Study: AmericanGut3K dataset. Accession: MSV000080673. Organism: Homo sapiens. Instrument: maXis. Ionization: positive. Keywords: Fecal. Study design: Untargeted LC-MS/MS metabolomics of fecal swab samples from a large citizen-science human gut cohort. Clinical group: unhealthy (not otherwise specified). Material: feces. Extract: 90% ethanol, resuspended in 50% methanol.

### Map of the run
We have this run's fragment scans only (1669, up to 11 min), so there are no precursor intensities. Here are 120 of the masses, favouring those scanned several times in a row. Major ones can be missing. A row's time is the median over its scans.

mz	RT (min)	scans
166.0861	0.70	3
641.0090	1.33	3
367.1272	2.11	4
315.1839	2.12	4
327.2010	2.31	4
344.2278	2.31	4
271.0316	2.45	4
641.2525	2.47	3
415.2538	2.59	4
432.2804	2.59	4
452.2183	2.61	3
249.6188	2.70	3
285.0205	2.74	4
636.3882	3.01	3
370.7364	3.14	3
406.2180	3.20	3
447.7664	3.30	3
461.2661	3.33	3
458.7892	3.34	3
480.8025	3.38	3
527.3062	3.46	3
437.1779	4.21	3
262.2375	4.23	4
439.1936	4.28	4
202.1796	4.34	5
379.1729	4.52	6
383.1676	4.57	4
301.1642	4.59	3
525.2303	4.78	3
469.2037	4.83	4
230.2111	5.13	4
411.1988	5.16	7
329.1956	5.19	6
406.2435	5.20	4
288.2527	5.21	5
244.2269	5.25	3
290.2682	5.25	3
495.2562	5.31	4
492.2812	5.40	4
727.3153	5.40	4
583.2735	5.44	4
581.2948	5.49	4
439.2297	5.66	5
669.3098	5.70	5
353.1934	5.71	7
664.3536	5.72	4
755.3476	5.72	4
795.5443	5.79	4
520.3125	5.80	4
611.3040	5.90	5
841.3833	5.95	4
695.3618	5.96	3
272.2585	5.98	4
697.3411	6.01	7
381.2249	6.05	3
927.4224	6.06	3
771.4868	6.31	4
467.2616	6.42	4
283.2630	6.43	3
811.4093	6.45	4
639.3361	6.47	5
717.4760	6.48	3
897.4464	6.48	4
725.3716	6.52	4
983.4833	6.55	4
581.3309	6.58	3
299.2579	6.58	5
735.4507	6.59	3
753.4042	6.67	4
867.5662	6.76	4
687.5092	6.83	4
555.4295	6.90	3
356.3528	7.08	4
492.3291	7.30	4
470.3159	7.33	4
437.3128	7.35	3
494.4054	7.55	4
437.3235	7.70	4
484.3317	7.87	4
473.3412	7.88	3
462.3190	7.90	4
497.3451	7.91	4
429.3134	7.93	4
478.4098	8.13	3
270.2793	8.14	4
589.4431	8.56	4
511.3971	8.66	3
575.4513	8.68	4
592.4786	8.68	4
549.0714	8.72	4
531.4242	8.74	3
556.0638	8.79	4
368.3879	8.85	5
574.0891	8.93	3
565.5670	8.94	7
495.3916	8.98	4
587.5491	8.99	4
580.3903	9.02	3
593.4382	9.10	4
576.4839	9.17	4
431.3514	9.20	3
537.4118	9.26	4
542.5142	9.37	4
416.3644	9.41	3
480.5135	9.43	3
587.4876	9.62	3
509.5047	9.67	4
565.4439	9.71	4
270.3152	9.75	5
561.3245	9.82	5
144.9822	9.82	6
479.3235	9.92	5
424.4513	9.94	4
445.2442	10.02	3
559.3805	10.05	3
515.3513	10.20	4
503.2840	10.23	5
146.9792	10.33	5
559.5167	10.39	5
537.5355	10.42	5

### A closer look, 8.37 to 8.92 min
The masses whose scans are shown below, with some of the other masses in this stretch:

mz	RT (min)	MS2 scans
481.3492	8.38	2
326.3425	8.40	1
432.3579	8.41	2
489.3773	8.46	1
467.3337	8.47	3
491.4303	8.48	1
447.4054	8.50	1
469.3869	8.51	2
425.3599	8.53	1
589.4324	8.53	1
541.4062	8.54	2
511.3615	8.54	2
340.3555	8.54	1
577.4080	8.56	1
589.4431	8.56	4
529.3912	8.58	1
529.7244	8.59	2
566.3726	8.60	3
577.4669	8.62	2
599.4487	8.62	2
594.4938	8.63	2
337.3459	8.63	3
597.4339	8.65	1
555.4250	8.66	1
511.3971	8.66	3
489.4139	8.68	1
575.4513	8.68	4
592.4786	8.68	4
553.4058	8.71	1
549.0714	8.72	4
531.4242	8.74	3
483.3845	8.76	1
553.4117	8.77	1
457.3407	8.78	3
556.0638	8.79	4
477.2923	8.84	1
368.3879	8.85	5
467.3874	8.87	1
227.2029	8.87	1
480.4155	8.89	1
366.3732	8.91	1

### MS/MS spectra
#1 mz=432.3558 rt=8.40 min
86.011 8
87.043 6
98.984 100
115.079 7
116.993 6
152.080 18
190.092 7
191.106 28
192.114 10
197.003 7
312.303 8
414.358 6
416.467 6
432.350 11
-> Tentative composition C28H47O3+. The selected precursor is its M+1 isotope peak.

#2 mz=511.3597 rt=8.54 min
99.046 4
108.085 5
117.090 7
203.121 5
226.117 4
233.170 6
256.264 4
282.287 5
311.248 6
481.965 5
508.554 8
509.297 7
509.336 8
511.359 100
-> Tentative composition C27H52NaO7+. This ion alone may not settle the call.

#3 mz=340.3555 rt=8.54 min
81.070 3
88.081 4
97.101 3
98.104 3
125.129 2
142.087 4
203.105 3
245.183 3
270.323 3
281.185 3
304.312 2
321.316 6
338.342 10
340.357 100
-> Tentative composition C22H46NO+. This scan alone may not settle the call.

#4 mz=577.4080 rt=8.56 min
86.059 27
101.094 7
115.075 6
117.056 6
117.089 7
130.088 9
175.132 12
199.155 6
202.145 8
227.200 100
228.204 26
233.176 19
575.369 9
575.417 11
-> Fragments with one fitting formula: 86.059 C4H8NO+.

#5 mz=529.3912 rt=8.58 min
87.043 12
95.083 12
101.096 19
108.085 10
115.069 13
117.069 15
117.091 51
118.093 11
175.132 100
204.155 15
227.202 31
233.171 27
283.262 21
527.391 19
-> Tentative composition C33H53O5+. This scan alone may not settle the call.
Annotated peaks: 283.262 C18H35O2+ | 175.132 C9H19O3+ | 117.091 C6H13O2+ | 117.069 C9H9+ | 101.096 C6H13O+ | 87.043 C4H7O2+

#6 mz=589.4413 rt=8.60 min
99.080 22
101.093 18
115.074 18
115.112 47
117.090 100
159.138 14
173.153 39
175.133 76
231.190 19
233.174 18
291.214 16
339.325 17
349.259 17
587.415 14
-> Fragments with one fitting formula: 159.138 C9H19O2+, 115.112 C7H15O+. Tentative formulas, best first: C31H61N2O8+ 0.17.

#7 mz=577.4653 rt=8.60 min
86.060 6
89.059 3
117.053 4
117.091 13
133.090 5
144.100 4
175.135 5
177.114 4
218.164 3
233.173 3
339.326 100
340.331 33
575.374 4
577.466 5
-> Tentative composition C32H65O8+. This scan alone may not settle the call.
Annotated peaks: 577.466 C32H65O8+ (precursor) | 339.326 C22H43O2+ | 117.091 C6H13O2+
Structure candidates for C32H64O8 [M+H]+, most likely first: 22% CCCCCCCCCCCCCCCCCC(=O)OCCCCOCCOCCOCCOCCOCCO | 3% CCCCCCCCC=CCCCCCCCCOCCOCCOCCOCCOCCOCCOCCO | 75% none of these

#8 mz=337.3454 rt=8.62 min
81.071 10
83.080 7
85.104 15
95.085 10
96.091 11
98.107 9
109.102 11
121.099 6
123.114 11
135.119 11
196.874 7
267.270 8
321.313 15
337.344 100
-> Composition C23H45O+; not identified further. This scan alone may not settle the call.

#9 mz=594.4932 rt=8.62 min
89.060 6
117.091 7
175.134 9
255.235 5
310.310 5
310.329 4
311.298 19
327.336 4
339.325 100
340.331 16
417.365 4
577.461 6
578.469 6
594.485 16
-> C32H68NO8+; most likely C32H64O8 as [M+NH4]+. No structure assigned. Some main peaks are unassigned, so the spectrum may be mixed.

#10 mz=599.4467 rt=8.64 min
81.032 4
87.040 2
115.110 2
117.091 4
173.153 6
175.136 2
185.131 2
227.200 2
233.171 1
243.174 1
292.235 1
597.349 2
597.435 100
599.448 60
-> Comes out with scan 9, and together they fit one molecule, C32H64O8, as [M+NH4]+ there and [M+Na]+ here. That would make the ion C32H64NaO8+.

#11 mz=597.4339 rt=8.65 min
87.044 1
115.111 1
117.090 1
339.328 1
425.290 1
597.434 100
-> Tentative composition C32H62NaO8+. This ion alone may not settle the call.
Annotated peaks: 597.434 C32H62NaO8+ (precursor) | 117.090 C6H13O2+ | 115.111 C7H15O+ | 87.044 C4H7O2+

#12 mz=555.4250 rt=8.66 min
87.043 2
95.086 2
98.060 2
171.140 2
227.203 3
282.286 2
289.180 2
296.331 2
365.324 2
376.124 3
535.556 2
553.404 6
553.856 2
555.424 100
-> Composition C30H60NaO7+; not identified further. This scan alone may not settle the call.

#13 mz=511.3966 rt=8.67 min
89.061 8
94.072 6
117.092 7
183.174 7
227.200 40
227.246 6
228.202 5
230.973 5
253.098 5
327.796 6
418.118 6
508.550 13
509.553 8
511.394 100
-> Tentative composition C28H56NaO6+.

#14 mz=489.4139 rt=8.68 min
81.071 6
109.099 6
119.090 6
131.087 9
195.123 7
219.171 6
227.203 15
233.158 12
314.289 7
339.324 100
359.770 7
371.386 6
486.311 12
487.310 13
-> C28H57O6+; most likely C28H56O6 as [M+H]+. No structure assigned. Likely class: Fatty Acyls. This scan alone may not settle the call.
Annotated peaks: 371.386 C24H51O2+ | 339.324 C22H43O2+ | 195.123 C8H19O5+
Structure candidates for C28H56O6 [M+H]+, most likely first: 12% CCCCCCCCCCCCCCCCCCCC(=O)OCCOCCOCCOCCO (in silico) | 3% CCCCCCCCC=CCCCCCCCCOCCOCCOCCOCCOCCO | 85% none of these

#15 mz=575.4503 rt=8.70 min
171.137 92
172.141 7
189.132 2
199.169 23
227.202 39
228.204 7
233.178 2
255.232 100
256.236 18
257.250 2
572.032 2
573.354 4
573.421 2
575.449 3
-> Composition C32H63O8+; not identified further. This scan alone may not settle the call.
Annotated peaks: 575.449 C32H63O8+ (precursor) | 255.232 C16H31O2+ | 199.169 C12H23O2+ | 171.137 C10H19O2+
Structure candidates for C32H62O8 [M+H]+, most likely first: 10% CCCCCCCCCCCC(=O)OCCOCCOCCOCCOCCOC(=O)CCCCCCCCC | 90% none of these

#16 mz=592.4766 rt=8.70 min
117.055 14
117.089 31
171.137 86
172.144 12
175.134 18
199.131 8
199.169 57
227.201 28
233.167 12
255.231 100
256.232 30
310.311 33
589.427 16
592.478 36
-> Tentative composition C32H66NO8+. This ion alone may not settle the call.
Annotated peaks: 592.478 C32H66NO8+ (precursor) | 310.311 C20H40NO+ | 255.231 C16H31O2+ | 227.201 C14H27O2+ | 199.169 C12H23O2+ | 199.131 C11H19O3+ | 175.134 C9H19O3+ | 171.137 C10H19O2+ | 117.055 C5H9O3+

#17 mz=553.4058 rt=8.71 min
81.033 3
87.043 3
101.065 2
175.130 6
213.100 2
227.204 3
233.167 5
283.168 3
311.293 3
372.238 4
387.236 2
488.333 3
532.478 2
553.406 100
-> Tentative composition C30H58NaO7+. This ion alone may not settle the call.

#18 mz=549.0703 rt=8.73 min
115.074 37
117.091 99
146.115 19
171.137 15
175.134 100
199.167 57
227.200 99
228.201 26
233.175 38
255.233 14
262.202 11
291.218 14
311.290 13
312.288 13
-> No annotation.

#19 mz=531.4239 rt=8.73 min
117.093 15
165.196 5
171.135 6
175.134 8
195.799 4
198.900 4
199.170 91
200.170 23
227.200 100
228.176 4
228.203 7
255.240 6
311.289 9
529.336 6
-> Composition C30H59O7+; not identified further. This scan alone may not settle the call.
Annotated peaks: 227.200 C14H27O2+ | 199.170 C12H23O2+

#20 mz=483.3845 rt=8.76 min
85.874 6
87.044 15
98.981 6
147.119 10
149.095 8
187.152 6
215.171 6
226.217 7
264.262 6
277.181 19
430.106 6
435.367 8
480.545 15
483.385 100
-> Tentative composition C32H51O3+. This scan alone may not settle the call.

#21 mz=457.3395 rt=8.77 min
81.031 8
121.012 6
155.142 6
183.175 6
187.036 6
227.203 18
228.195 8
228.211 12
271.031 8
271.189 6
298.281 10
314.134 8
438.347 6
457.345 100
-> Tentative composition C28H45N2O3+. This scan alone may not settle the call.

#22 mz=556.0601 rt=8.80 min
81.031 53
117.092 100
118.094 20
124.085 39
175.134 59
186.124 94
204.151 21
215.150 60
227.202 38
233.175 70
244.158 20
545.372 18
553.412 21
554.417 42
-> Fragments with one fitting formula: 117.092 C6H13O2+.

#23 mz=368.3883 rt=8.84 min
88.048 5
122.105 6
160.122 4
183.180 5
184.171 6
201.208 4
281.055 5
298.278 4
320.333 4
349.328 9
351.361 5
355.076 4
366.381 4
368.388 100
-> Tentative composition C24H50NO+. This scan alone may not settle the call.

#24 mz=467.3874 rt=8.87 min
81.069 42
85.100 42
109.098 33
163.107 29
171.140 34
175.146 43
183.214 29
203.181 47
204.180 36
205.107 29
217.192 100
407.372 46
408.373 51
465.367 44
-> Tentative composition C32H51O2+.

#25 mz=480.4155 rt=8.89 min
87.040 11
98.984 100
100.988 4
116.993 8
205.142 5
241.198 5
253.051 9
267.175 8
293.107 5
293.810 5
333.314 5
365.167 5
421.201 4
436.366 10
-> C26H59NO4P+; most likely C26H55O4P as [M+NH4]+. No structure assigned. Likely class: Organic phosphoric acids and derivatives.
Annotated peaks: 333.314 C23H41O+ | 98.984 H4O4P+

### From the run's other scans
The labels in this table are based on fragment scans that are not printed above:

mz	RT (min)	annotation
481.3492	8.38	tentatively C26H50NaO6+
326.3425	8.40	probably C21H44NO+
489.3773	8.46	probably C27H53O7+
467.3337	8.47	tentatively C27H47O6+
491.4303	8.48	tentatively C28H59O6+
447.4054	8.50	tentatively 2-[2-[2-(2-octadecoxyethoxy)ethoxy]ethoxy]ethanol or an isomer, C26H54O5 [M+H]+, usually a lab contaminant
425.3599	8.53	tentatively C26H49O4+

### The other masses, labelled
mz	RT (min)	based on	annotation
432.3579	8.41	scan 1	perhaps an isotope peak of C28H47O3+
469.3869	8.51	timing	probably [M+Na]+ of the molecule that gives 447.4054 (C26H54O5), usually a lab contaminant
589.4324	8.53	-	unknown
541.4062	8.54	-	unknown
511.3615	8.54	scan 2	tentatively C27H52NaO7+
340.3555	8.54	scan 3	tentatively C22H46NO+
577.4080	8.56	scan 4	unknown
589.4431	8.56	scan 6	unknown
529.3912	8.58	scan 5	tentatively C33H53O5+
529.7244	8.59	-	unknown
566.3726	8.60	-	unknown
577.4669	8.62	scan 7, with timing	probably [M+H]+ of the molecule that gives 594.4938 (C32H64O8)
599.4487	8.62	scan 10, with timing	probably [M+Na]+ of the molecule that gives 594.4938 (C32H64O8)
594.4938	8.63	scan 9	probably C32H64O8 [M+NH4]+ (the spectrum may be mixed)
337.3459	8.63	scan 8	probably C23H45O+
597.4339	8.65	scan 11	tentatively C32H62NaO8+
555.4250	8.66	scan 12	probably C30H60NaO7+
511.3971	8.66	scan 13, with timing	probably [M+Na]+ of the molecule that gives 489.4139 (C28H56O6)
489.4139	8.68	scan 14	probably C28H56O6 [M+H]+
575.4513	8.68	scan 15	probably C32H63O8+
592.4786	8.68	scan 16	tentatively C32H66NO8+
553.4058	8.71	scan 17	tentatively C30H58NaO7+
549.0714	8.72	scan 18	unknown
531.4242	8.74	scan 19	probably C30H59O7+
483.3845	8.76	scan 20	tentatively C32H51O3+
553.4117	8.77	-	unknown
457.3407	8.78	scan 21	tentatively C28H45N2O3+
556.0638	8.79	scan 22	unknown
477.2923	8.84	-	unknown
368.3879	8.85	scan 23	tentatively C24H50NO+
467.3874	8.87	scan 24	tentatively C32H51O2+
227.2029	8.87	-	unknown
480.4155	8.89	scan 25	probably C26H55O4P [M+NH4]+
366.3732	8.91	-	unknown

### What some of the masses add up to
- At 8.50 min, 2 masses probably come from one molecule, tentatively 2-[2-[2-(2-octadecoxyethoxy)ethoxy]ethoxy]ethanol or an isomer (C26H54O5), usually a lab contaminant: 447.4054 [M+H]+ and 469.3869 [M+Na]+.
- At 8.63 min, 3 masses probably come from one molecule, C32H64O8: 594.4938 [M+NH4]+, 577.4669 [M+H]+ and 599.4487 [M+Na]+.
- At 8.68 min, 2 masses probably come from one molecule, C28H56O6: 489.4139 [M+H]+ and 511.3971 [M+Na]+.